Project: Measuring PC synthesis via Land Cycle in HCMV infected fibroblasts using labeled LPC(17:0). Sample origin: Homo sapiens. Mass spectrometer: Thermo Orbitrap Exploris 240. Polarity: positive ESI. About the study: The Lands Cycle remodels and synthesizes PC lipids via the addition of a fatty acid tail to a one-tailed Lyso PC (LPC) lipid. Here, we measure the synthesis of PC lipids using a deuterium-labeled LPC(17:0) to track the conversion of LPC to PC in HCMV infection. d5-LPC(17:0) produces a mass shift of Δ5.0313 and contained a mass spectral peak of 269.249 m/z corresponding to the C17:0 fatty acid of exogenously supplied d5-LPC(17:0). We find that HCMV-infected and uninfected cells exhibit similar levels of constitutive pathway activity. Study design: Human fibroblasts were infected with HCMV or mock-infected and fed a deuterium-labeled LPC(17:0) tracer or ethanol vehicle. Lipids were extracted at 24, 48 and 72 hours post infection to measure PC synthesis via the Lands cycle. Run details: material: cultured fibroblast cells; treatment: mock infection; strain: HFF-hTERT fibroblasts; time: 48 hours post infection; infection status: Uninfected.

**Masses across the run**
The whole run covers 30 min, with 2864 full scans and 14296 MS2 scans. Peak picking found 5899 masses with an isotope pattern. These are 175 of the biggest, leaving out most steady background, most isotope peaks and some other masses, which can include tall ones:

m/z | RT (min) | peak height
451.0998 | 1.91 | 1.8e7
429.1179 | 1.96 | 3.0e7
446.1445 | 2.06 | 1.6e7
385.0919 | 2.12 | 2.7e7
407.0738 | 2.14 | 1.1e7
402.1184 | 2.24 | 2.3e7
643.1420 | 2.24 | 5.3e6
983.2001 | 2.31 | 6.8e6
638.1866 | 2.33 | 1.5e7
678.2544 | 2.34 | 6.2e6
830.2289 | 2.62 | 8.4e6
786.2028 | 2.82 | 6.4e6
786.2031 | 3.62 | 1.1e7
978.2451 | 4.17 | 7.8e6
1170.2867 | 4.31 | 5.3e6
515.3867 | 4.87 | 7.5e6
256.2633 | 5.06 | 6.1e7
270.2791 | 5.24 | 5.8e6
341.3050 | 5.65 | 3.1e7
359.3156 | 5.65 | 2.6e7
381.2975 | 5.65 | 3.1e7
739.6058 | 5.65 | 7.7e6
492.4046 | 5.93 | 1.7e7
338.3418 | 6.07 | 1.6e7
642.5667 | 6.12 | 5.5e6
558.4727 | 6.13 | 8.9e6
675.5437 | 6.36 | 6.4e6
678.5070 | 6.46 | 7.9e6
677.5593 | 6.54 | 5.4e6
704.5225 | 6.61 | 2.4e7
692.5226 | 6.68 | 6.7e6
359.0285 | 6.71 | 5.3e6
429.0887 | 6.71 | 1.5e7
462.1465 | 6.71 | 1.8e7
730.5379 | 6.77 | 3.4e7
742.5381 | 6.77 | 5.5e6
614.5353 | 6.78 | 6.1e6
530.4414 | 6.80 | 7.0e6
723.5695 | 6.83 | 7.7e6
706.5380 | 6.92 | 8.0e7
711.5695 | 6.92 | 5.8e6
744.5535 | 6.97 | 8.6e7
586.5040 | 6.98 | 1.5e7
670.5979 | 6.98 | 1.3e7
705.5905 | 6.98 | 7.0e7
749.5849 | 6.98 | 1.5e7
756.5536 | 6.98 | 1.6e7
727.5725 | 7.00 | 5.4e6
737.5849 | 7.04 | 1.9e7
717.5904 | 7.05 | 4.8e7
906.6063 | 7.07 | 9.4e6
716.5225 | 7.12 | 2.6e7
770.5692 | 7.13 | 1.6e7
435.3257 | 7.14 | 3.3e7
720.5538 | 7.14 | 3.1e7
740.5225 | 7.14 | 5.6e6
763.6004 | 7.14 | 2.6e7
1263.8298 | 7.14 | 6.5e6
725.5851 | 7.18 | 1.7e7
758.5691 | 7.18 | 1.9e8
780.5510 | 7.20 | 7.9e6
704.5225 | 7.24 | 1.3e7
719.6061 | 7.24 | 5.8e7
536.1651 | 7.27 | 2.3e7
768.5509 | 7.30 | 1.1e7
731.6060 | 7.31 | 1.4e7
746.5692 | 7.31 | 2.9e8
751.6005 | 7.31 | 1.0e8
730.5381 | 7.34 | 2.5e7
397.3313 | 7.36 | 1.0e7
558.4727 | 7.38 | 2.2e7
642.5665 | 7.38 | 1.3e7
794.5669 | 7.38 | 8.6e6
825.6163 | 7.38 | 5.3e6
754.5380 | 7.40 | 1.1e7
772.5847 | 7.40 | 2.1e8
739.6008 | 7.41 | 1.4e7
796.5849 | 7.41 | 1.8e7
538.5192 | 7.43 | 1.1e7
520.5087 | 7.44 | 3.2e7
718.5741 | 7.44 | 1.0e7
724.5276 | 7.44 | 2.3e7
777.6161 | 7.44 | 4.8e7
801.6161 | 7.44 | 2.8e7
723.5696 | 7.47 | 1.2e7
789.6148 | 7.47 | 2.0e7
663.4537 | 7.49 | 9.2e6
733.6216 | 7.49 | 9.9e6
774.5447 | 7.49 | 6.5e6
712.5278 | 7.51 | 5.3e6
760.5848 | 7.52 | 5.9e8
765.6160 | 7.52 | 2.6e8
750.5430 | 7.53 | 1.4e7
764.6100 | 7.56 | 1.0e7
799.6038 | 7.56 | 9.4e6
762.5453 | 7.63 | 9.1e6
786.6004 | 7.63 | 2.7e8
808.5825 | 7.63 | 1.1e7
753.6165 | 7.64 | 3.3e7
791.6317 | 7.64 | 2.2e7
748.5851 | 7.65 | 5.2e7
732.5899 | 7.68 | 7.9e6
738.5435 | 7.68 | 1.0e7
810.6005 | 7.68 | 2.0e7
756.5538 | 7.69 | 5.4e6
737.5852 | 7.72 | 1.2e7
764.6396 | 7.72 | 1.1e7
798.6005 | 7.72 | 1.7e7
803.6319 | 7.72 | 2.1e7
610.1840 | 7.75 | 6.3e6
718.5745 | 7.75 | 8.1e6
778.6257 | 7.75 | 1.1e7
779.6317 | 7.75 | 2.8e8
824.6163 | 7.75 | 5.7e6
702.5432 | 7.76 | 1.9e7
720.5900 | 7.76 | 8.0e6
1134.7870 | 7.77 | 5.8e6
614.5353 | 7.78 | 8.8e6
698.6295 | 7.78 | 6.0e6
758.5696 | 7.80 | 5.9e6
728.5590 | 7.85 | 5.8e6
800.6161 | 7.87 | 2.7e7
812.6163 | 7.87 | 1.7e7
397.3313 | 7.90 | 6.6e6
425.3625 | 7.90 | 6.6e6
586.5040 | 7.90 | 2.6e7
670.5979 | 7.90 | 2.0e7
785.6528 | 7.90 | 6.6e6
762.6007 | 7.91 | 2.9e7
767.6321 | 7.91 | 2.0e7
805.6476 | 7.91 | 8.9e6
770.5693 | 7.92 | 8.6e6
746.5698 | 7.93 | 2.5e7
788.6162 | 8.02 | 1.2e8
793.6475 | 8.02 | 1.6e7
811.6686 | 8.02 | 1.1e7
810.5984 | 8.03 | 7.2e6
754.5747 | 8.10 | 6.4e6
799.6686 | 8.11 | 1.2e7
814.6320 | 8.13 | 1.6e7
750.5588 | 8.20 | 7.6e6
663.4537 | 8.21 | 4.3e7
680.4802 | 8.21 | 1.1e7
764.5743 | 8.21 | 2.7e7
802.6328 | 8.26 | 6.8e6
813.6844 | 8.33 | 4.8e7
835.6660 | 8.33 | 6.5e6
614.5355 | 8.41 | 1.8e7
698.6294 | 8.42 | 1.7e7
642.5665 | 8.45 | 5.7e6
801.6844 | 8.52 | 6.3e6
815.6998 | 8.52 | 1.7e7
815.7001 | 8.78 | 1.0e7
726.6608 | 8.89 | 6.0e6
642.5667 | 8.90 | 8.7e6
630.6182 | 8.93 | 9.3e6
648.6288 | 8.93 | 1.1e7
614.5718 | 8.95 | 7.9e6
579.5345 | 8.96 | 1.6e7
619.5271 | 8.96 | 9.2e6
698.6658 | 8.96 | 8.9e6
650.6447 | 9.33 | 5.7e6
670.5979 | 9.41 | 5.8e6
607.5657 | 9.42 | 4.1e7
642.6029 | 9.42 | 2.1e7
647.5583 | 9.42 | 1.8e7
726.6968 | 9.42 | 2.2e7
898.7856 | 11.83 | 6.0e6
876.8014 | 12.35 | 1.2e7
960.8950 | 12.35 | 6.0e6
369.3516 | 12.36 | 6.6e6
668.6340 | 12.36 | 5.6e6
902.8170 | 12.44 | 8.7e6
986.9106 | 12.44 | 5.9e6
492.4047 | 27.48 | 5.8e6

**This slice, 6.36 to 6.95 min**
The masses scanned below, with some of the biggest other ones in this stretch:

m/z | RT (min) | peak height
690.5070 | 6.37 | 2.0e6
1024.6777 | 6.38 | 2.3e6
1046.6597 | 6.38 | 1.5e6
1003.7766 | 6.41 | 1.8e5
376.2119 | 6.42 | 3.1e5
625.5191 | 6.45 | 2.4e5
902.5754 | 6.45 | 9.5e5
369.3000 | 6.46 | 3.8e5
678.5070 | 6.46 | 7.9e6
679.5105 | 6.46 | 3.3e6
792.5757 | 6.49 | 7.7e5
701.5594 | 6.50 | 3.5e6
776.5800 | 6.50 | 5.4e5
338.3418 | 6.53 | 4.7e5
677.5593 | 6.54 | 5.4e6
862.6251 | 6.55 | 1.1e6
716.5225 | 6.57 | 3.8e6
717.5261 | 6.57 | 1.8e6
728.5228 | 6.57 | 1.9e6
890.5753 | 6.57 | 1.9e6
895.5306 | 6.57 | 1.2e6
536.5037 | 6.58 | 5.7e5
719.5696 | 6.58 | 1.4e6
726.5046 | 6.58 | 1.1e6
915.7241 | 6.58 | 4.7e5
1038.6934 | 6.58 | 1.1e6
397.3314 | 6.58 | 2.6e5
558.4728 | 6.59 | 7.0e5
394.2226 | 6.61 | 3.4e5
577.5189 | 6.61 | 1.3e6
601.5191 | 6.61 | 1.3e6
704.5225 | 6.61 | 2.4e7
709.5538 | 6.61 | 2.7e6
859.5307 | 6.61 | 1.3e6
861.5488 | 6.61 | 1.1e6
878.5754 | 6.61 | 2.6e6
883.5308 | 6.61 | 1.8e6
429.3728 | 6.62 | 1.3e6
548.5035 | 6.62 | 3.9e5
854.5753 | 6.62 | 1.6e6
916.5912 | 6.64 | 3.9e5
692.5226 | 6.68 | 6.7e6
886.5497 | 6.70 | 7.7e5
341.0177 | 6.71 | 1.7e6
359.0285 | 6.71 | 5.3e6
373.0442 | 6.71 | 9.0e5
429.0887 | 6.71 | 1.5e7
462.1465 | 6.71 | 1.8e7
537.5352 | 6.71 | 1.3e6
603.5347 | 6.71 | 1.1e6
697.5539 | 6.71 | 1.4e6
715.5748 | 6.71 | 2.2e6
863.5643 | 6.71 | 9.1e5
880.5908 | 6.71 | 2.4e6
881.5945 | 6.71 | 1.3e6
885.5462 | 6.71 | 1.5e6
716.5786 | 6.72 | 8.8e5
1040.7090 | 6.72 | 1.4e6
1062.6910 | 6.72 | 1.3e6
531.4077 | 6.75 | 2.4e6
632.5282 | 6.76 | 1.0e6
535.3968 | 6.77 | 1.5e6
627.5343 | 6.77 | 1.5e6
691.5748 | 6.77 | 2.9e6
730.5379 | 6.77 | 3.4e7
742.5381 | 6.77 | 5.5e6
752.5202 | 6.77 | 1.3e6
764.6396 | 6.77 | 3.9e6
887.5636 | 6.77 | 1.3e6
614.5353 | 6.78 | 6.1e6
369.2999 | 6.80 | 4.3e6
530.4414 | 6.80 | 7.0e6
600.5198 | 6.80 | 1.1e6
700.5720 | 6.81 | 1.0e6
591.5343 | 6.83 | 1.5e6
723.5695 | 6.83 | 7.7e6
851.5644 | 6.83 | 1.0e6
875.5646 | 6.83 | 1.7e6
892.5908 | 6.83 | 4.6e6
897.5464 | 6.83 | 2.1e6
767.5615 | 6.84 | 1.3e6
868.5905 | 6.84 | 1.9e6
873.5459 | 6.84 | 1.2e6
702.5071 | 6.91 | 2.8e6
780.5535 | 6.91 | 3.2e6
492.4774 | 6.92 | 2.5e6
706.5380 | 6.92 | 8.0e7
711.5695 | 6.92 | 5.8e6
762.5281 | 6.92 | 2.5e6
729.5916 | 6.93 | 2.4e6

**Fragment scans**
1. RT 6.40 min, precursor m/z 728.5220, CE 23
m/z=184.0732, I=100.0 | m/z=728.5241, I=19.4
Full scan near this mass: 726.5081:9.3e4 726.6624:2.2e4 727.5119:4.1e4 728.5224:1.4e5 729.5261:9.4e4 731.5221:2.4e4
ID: Level 3: PC 32:3 | C40H74NO8P | [M+H]+.
Assigned peaks: m/z 184.0732 C5H15NO4P+; m/z 728.5241 C40H75NO8P+ (precursor)

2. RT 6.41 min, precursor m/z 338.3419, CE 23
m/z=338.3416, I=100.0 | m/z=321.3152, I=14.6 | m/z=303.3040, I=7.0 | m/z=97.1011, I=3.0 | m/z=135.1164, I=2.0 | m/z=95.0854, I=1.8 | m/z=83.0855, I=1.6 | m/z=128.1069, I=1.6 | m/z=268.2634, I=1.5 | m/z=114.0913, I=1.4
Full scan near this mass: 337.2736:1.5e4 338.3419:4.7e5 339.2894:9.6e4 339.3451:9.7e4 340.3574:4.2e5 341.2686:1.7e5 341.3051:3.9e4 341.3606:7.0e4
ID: Likely formula C22H43NO ([M+H]+, ion C22H44NO+). (p = 0.96). Likely class: Fatty Acyls.
Assigned peaks: m/z 83.0855 C6H11+; m/z 95.0854 C7H11+; m/z 97.1011 C7H13+; m/z 114.0913 C6H12NO+; m/z 128.1069 C7H14NO+; m/z 135.1164 C10H15+; m/z 268.2634 C17H34NO+ loss of C5H10; m/z 303.3040 C22H39+ loss of H2O + NH3; m/z 321.3152 C22H41O+ loss of NH3; m/z 338.3416 C22H44NO+ (precursor)

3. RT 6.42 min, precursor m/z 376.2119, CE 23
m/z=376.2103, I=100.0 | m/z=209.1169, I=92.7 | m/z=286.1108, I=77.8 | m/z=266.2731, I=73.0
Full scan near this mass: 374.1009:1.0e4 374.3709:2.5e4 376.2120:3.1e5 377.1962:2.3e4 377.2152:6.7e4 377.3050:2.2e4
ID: Tentative composition C21H30NO5+. This ion alone may not settle the call.

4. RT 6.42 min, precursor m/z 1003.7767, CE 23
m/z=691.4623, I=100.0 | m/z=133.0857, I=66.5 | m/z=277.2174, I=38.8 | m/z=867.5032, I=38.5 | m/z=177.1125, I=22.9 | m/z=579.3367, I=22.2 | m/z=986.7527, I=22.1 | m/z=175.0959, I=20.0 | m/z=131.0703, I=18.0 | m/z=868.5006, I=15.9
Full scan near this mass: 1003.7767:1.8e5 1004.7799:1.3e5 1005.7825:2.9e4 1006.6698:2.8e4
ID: No formula scored well. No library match.

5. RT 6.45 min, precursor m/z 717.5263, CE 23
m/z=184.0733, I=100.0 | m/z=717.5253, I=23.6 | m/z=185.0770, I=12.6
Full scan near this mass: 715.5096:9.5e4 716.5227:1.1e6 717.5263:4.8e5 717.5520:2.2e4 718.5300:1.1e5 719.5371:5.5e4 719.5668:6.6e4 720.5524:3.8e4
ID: Tentative composition C39H75NO8P+.

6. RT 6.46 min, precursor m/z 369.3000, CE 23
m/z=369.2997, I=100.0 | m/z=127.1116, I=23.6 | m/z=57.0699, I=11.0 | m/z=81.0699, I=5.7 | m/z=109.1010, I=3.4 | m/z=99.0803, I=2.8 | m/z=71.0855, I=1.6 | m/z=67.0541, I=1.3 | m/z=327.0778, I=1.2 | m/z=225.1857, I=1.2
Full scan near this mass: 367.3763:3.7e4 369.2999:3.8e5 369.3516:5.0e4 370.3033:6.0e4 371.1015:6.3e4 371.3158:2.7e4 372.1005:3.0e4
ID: The ion is C22H41O4+. (p = 1.00). Likely class: Fatty Acyls. May be an in-source fragment.
Assigned peaks: m/z 57.0699 C4H9+; m/z 67.0541 C5H7+; m/z 71.0855 C5H11+; m/z 81.0699 C6H9+; m/z 99.0803 C6H11O+; m/z 109.1010 C8H13+; m/z 127.1116 C8H15O+; m/z 225.1857 C14H25O2+ loss of C8H16O2; m/z 369.2997 C22H41O4+ (precursor)

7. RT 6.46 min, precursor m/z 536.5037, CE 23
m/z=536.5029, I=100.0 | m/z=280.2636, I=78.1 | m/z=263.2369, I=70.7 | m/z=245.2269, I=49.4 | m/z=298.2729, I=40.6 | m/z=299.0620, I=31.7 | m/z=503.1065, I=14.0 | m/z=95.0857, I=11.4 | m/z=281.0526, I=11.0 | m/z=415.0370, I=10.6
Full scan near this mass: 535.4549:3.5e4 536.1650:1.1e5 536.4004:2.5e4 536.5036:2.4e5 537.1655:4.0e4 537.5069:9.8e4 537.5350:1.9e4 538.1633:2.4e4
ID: No formula scored well. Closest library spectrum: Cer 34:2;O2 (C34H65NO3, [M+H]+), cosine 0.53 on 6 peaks; too weak to name it.

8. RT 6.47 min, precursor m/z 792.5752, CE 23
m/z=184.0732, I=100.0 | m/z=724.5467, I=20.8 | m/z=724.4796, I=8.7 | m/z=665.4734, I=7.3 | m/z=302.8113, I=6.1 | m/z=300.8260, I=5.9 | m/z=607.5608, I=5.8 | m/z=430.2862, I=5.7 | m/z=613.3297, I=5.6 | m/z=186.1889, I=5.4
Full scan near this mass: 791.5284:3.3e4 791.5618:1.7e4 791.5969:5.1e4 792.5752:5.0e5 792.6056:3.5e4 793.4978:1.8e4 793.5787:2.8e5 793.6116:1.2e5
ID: Lipid PS 36:0 (C42H82NO10P, [M+H]+); chains and positions are not fixed. (p = 0.92).
Assigned peaks: m/z 184.0732 C5H15NO4P+; m/z 665.4734 C35H70O9P+ loss of C7H13NO; m/z 724.5467 C38H79NO9P+ loss of C4H4O

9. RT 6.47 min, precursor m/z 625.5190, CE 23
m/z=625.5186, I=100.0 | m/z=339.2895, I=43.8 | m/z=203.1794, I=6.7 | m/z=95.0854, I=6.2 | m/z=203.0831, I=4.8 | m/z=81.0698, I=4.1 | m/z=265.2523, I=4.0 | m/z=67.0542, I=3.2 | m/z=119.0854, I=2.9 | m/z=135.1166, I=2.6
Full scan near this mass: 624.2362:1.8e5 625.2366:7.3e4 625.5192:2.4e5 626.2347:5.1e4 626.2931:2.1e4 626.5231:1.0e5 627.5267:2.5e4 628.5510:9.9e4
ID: Likely formula C41H70O5 ([M+H-H2O]+, ion C41H69O4+). (p = 0.92). Likely class: Glycerolipids.
Assigned peaks: m/z 67.0542 C5H7+; m/z 81.0698 C6H9+; m/z 95.0854 C7H11+; m/z 119.0854 C9H11+; m/z 135.1166 C10H15+; m/z 203.1794 C15H23+; m/z 265.2523 C18H33O+; m/z 339.2895 C21H39O3+; m/z 625.5186 C41H69O4+ (precursor)

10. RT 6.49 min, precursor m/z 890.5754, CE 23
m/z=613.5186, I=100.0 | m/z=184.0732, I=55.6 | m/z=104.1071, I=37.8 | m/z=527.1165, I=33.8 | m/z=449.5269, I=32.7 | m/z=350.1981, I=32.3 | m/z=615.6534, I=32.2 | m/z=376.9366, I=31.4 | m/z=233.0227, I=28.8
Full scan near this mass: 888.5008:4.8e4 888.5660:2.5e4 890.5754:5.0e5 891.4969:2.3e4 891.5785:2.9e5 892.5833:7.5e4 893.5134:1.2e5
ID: The ion is C46H85NO13P+. (p = 0.92). Likely class: Glycerophospholipids. This ion alone may not settle the call.
Assigned peaks: m/z 184.0732 C5H15NO4P+; m/z 613.5186 C40H69O4+

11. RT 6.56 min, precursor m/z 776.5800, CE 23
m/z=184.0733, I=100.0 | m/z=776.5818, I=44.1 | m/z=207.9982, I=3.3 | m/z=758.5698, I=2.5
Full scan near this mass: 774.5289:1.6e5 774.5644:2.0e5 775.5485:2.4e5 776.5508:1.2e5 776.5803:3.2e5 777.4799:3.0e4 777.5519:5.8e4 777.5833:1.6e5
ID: Likely the lipid PC 34:1;O (C42H82NO9P, [M+H]+). (p = 0.73).
Assigned peaks: m/z 184.0733 C5H15NO4P+; m/z 776.5818 C42H83NO9P+ (precursor)

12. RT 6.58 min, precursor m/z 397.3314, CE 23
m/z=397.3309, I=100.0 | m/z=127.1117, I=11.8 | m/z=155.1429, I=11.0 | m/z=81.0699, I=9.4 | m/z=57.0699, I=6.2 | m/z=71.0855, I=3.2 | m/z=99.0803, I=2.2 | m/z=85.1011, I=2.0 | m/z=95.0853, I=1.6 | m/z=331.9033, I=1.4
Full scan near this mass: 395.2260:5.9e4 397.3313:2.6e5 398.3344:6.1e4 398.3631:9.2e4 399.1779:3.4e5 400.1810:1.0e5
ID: The ion is C24H45O4+. May be an in-source fragment. (p = 0.99).
Assigned peaks: m/z 57.0699 C4H9+; m/z 71.0855 C5H11+; m/z 81.0699 C6H9+; m/z 85.1011 C6H13+; m/z 95.0853 C7H11+; m/z 99.0803 C6H11O+; m/z 127.1117 C8H15O+; m/z 155.1429 C10H19O+; m/z 397.3309 C24H45O4+ (precursor)

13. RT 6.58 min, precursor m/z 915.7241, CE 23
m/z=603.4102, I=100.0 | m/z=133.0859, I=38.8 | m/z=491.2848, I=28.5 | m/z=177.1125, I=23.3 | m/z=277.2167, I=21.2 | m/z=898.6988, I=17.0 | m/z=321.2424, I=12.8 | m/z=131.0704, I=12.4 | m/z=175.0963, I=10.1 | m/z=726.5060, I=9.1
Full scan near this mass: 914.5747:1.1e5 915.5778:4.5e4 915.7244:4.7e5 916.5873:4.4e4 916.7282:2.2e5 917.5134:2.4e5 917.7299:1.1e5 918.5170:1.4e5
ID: Precursor loses NH3 to 898.6988. No formula scored well. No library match.

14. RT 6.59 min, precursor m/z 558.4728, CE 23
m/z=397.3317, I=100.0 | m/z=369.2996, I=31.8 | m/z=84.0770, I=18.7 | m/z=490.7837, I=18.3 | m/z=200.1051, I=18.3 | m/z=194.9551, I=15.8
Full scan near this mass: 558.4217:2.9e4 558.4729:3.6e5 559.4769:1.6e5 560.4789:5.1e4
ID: Tentative composition C32H64NO6+.
Assigned peaks: m/z 369.2996 C22H41O4+ loss of C10H23NO2; m/z 397.3317 C24H45O4+ loss of C8H19NO2

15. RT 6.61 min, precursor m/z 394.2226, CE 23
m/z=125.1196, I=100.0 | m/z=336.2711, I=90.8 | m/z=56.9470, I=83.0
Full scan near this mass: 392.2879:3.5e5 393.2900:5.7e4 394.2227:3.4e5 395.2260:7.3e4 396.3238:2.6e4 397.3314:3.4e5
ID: Tentative composition C21H32NO6+. This scan alone may not settle the call.

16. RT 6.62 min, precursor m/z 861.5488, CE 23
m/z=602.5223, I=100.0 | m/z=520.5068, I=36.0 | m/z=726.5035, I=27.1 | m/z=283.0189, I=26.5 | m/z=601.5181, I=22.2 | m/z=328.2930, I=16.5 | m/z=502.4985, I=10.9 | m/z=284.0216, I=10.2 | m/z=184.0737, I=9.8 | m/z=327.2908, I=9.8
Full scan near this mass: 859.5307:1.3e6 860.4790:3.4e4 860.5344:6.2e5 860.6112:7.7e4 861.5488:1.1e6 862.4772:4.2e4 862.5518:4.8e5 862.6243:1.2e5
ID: The ion is C45H82O13P+. This ion alone may not settle the call.

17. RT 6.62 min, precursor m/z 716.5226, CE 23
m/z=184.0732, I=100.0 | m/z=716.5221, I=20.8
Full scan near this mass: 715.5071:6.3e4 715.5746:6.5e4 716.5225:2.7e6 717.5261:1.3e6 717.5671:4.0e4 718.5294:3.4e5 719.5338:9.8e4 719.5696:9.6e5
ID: Likely formula C39H74NO8P ([M+H]+, ion C39H75NO8P+). (p = 0.77). Likely class: Glycerophospholipids. This scan alone may not settle the call.
Assigned peaks: m/z 184.0732 C5H15NO4P+; m/z 716.5221 C39H75NO8P+ (precursor)

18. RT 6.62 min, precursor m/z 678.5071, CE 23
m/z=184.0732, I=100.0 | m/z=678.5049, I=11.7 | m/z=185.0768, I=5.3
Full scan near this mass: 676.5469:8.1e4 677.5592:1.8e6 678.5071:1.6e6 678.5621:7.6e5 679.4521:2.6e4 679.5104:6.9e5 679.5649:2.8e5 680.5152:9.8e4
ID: Likely the lipid PC 28:0 (C36H72NO8P, [M+H]+). (p = 0.72).
Assigned peaks: m/z 184.0732 C5H15NO4P+; m/z 678.5049 C36H73NO8P+ (precursor)

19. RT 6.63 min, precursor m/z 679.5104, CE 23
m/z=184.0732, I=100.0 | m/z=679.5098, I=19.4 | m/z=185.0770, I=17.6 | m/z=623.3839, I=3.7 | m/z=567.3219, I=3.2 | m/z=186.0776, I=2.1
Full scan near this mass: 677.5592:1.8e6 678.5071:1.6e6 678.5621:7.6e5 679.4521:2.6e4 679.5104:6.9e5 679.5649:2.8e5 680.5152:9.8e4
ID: A weak lead: PC 28:0, C36H72NO8P, [M+H]+. What was isolated is the M+1 isotope of that ion. (p = 0.67)

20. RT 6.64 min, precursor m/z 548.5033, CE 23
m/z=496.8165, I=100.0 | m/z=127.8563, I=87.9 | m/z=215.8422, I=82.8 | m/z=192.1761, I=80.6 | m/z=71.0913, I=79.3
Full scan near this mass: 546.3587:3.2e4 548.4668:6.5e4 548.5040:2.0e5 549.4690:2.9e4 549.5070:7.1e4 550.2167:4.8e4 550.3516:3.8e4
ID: Likely inorganic or metal-containing ion. (p = 0.65)

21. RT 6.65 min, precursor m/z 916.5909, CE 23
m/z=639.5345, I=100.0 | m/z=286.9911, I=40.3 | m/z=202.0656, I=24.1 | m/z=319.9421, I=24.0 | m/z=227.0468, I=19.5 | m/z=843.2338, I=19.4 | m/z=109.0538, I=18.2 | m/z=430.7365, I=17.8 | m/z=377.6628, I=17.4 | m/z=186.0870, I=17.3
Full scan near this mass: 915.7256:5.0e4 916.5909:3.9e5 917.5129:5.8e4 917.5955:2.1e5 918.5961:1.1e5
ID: Tentative composition C48H87NO13P+. (p = 0.57).
Assigned peaks: m/z 202.0656 C15H8N+; m/z 227.0468 C10H12O4P+; m/z 286.9911 C9H5NO10+•; m/z 639.5345 C42H71O4+

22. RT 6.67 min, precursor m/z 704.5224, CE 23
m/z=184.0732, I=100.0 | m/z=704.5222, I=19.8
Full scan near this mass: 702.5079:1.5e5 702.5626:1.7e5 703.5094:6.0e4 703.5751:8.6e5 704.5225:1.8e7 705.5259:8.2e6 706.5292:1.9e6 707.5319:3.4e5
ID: Lipid PC 30:1 (C38H74NO8P, [M+H]+); chains and positions are not fixed. This ion alone may not settle the call. (p = 0.91).
Assigned peaks: m/z 184.0732 C5H15NO4P+; m/z 704.5222 C38H75NO8P+ (precursor)

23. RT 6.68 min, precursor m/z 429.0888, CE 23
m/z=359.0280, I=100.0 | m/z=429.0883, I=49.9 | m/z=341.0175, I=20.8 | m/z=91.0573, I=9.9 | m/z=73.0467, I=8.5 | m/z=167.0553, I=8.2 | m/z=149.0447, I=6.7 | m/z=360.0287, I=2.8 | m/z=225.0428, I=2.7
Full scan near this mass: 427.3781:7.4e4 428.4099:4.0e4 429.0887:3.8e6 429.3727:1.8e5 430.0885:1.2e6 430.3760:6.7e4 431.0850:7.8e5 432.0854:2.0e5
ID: Likely siloxane background ion. (p = 0.95)

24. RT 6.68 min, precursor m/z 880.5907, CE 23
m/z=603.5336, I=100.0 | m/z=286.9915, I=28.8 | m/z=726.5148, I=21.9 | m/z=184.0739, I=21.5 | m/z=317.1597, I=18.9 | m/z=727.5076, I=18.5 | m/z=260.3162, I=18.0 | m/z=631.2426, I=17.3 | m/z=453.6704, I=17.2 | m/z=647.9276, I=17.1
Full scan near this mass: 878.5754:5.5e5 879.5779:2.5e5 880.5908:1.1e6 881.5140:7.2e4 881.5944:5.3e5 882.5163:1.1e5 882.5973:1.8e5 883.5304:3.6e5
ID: Tentative composition C45H87NO13P+. (p = 0.55).
Assigned peaks: m/z 184.0739 C5H15NO4P+; m/z 286.9915 C9H5NO10+•; m/z 317.1597 C15H25O7+; m/z 603.5336 C39H71O4+; m/z 726.5148 C40H72NO10+

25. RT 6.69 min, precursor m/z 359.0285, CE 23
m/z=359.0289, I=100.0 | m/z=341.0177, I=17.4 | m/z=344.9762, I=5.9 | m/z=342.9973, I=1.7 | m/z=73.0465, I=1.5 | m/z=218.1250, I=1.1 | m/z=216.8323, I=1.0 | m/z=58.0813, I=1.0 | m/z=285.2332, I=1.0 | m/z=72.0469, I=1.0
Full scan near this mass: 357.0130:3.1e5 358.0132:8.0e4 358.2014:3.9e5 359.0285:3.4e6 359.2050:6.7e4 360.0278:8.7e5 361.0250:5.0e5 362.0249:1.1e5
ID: Likely siloxane background ion. (p = 0.95)

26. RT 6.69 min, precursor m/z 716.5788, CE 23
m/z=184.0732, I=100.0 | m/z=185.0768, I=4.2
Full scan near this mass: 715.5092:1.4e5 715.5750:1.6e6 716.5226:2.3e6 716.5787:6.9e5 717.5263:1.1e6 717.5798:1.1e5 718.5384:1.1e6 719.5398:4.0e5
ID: Likely the lipid SM 35:2;O2 (C40H79N2O6P, [M+H]+). What was isolated is the M+1 isotope of that ion. (p = 0.78) The spectrum may be mixed.

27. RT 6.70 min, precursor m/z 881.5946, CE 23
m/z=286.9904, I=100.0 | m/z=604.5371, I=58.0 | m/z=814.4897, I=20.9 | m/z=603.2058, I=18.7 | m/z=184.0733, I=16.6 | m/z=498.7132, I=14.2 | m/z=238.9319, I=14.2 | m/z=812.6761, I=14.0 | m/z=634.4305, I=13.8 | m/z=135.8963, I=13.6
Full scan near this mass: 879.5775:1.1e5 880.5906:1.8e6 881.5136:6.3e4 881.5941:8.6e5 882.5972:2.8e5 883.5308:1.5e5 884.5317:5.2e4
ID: Tentative composition C45H87NO13P+. What was isolated is the M+1 isotope of that ion.

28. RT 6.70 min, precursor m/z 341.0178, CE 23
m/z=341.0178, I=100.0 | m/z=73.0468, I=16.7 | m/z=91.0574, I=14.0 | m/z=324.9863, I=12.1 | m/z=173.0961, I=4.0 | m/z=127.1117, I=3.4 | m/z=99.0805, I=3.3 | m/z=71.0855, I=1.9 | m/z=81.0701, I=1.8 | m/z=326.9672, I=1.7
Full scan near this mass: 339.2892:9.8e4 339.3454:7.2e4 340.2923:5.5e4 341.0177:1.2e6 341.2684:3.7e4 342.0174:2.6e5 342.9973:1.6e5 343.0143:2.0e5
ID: Likely metal adduct ion. (p = 0.82)

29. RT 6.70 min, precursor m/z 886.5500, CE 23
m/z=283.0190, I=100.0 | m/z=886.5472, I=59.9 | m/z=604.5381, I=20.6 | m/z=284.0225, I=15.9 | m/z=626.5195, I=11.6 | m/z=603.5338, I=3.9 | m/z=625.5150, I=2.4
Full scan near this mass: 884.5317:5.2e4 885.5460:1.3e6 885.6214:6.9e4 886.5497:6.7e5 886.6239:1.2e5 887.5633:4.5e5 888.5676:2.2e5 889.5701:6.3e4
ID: Likely the lipid PI 36:2 (C45H83O13P, [M+Na]+). What was isolated is the M+1 isotope of that ion. (p = 0.89)

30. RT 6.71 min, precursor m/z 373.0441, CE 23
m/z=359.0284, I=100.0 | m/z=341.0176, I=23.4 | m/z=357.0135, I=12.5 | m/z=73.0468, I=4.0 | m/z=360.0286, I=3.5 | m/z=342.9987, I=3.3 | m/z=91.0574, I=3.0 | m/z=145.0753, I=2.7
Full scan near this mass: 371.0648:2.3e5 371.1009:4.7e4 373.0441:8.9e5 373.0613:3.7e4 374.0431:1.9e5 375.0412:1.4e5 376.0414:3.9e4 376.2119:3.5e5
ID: Likely siloxane background ion. (p = 0.95)

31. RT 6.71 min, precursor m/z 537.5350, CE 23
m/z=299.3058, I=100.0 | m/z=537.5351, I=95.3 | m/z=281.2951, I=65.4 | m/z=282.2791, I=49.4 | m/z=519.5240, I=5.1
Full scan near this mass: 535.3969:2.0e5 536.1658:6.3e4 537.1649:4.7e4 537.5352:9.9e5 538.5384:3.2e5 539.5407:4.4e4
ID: Tentatively N-[2-(hexadecanoylamino)ethyl]hexadecanamide, CCCCCCCCCCCCCCCC(=O)NCCNC(=O)CCCCCCCCCCCCCCC or a related isomer (C34H68N2O2, [M+H]+). (p = 0.51). Likely class: Fatty Acyls.
Assigned peaks: m/z 281.2951 C18H37N2+; m/z 282.2791 C18H36NO+; m/z 299.3058 C18H39N2O+; m/z 519.5240 C34H67N2O+ loss of H2O; m/z 537.5351 C34H69N2O2+ (precursor)
Possible structures for C34H68N2O2 [M+H]+ (probability): N-[2-(hexadecanoylamino)ethyl]hexadecanamide, CCCCCCCCCCCCCCCC(=O)NCCNC(=O)CCCCCCCCCCCCCCC 0.28; 2-hexyl-N-[2-(2-hexyldecanoylamino)ethyl]decanamide, CCCCCCCCC(CCCCCC)C(=O)NCCNC(=O)C(CCCCCC)CCCCCCCC 0.03; not listed 0.69

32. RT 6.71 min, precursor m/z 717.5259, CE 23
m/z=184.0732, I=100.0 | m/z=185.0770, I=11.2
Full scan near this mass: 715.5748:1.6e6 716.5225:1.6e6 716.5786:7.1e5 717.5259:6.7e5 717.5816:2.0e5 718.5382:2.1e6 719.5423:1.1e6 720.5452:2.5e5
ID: Tentative composition C39H75NO8P+.

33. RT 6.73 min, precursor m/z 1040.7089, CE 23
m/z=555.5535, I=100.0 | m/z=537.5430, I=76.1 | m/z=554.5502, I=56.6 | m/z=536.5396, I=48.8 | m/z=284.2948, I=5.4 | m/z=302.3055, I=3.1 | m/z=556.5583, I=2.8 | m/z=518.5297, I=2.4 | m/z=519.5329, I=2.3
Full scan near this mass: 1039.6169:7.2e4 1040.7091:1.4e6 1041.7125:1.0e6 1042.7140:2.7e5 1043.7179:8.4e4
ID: The ion is C53H102NO18+. Some main peaks are unassigned, so the spectrum may be mixed.

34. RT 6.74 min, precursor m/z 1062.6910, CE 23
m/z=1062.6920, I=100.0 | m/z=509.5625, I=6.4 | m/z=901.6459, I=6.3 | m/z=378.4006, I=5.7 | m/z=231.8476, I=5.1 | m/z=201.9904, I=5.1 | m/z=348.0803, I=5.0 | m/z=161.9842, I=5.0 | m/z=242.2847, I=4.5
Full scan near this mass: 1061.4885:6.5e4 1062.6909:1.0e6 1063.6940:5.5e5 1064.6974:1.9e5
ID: The ion is C53H101NNaO18+. This ion alone may not settle the call.

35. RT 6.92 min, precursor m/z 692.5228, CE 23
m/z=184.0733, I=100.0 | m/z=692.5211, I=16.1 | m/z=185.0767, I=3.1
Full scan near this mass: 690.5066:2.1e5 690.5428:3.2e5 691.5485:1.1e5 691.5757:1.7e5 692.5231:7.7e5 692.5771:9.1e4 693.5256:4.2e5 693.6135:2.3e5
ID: Likely formula C37H74NO8P ([M+H]+, ion C37H75NO8P+). (p = 0.99). Likely class: Glycerophospholipids.
Assigned peaks: m/z 184.0733 C5H15NO4P+; m/z 692.5211 C37H75NO8P+ (precursor)

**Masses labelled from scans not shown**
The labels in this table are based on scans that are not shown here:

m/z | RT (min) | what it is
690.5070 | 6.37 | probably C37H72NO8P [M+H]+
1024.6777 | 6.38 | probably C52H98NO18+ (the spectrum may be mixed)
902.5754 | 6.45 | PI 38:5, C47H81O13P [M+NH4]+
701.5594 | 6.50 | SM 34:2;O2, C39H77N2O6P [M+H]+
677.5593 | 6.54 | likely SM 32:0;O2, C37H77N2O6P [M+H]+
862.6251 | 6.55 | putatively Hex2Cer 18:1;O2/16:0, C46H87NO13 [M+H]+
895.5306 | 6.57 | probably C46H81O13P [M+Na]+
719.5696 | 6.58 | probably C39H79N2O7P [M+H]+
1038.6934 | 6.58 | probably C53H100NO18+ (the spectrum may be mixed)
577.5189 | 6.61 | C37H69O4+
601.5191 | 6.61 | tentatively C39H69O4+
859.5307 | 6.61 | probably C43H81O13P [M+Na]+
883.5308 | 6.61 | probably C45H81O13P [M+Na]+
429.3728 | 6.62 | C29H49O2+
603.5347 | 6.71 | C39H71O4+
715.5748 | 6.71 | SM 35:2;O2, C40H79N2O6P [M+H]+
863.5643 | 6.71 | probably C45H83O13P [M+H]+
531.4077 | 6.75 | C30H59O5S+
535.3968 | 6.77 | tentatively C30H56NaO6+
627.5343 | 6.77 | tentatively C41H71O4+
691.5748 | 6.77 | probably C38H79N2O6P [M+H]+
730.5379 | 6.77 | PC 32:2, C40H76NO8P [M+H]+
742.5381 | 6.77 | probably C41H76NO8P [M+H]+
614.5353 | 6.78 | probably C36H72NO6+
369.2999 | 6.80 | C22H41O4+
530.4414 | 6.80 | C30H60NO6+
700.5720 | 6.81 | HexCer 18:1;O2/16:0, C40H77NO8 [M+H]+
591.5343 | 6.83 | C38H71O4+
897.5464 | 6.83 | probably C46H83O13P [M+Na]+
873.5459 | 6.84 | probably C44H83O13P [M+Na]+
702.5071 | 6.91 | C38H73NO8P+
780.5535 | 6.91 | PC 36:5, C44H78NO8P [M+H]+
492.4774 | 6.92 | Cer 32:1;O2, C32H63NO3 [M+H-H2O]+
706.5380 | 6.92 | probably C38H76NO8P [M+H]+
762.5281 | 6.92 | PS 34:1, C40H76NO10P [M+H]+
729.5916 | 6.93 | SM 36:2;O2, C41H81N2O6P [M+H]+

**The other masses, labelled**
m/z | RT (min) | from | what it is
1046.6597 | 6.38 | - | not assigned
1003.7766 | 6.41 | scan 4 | not assigned
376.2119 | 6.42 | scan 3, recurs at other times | tentatively C21H30NO5+ (perhaps background, or a peak's tail)
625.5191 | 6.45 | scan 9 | probably C41H70O5 [M+H-H2O]+
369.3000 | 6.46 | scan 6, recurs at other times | C22H41O4+ (perhaps background, or a peak's tail)
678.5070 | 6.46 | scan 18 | likely PC 28:0, C36H72NO8P [M+H]+
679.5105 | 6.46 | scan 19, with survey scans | probably an isotope peak of 678.5070
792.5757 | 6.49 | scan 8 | PS 36:0, C42H82NO10P [M+H]+
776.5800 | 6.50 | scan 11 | likely PC 34:1;O, C42H82NO9P [M+H]+
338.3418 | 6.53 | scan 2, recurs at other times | probably C22H43NO [M+H]+ (perhaps background, or a peak's tail)
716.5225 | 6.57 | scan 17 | probably C39H74NO8P [M+H]+
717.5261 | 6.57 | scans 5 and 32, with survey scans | probably an isotope peak of 716.5225
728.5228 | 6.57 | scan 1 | PC 32:3, C40H74NO8P [M+H]+
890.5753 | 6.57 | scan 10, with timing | probably [M+NH4]+ of the molecule that gives 895.5306 (C46H81O13P)
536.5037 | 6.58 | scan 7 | not assigned
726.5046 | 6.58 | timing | probably [M+Na]+ of the molecule that gives 704.5225 (likely PC 30:1)
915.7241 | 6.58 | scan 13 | not assigned
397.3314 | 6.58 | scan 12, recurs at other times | C24H45O4+ (perhaps background, or a peak's tail)
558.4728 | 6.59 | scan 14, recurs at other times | tentatively C32H64NO6+ (perhaps background, or a peak's tail)
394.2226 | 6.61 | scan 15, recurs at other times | tentatively C21H32NO6+ (perhaps background, or a peak's tail)
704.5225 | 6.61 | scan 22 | likely PC 30:1, C38H74NO8P [M+H]+
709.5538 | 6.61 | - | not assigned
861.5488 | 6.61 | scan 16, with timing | probably [M+H]+ of the molecule that gives 883.5308 (C45H81O13P)
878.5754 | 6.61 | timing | probably [M+NH4]+ of the molecule that gives 883.5308 (C45H81O13P)
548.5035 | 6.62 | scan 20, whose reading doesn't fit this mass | not assigned
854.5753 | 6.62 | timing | probably [M+NH4]+ of the molecule that gives 859.5307 (C43H81O13P)
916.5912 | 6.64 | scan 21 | tentatively C48H87NO13P+
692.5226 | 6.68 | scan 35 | probably C37H74NO8P [M+H]+
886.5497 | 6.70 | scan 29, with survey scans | probably an isotope peak of 885.5462
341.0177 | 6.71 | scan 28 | probably a metal adduct ion
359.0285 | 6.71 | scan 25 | probably a siloxane background ion
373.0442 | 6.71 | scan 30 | probably a siloxane background ion
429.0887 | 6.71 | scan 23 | probably a siloxane background ion
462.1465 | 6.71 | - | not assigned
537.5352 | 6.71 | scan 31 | tentatively N-[2-(hexadecanoylamino)ethyl]hexadecanamide or an isomer, C34H68N2O2 [M+H]+, usually a lab contaminant
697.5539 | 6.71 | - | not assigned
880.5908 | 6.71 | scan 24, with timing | probably [M+NH4]+ of the molecule that gives 863.5643 (C45H83O13P)
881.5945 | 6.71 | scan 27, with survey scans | probably an isotope peak of 880.5908
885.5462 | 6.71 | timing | probably [M+Na]+ of the molecule that gives 863.5643 (C45H83O13P)
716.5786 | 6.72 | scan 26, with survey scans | probably an isotope peak of 715.5748
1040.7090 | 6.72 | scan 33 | probably C53H102NO18+ (the spectrum may be mixed)
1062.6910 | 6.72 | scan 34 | probably C53H101NNaO18+
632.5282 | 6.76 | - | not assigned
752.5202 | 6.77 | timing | probably [M+Na]+ of the molecule that gives 730.5379 (PC 32:2)
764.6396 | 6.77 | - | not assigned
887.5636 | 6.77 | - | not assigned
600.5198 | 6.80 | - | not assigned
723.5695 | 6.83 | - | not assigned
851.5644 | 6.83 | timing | probably [M+H]+ of the molecule that gives 873.5459 (C44H83O13P)
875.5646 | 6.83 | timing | probably [M+H]+ of the molecule that gives 897.5464 (C46H83O13P)
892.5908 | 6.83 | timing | probably [M+NH4]+ of the molecule that gives 897.5464 (C46H83O13P)
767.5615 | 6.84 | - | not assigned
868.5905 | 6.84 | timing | probably [M+NH4]+ of the molecule that gives 873.5459 (C44H83O13P)
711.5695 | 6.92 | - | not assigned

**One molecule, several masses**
- At 6.57 min, 2 masses probably come from one molecule, C46H81O13P: 895.5306 [M+Na]+ and 890.5753 [M+NH4]+.
- At 6.61 min, 2 masses probably come from one molecule, likely PC 30:1 (C38H74NO8P): 704.5225 [M+H]+ and 726.5046 [M+Na]+.
- At 6.61 min, 3 masses probably come from one molecule, C45H81O13P: 883.5308 [M+Na]+, 861.5488 [M+H]+ and 878.5754 [M+NH4]+.
- At 6.61 min, 2 masses probably come from one molecule, C43H81O13P: 859.5307 [M+Na]+ and 854.5753 [M+NH4]+.
- At 6.71 min, 3 masses probably come from one molecule, C45H83O13P: 863.5643 [M+H]+, 885.5462 [M+Na]+ and 880.5908 [M+NH4]+.
- At 6.77 min, 2 masses probably come from one molecule, PC 32:2 (C40H76NO8P): 730.5379 [M+H]+ and 752.5202 [M+Na]+.
- At 6.83 min, 3 masses probably come from one molecule, C46H83O13P: 897.5464 [M+Na]+, 875.5646 [M+H]+ and 892.5908 [M+NH4]+.
- At 6.84 min, 3 masses probably come from one molecule, C44H83O13P: 873.5459 [M+Na]+, 851.5644 [M+H]+ and 868.5905 [M+NH4]+.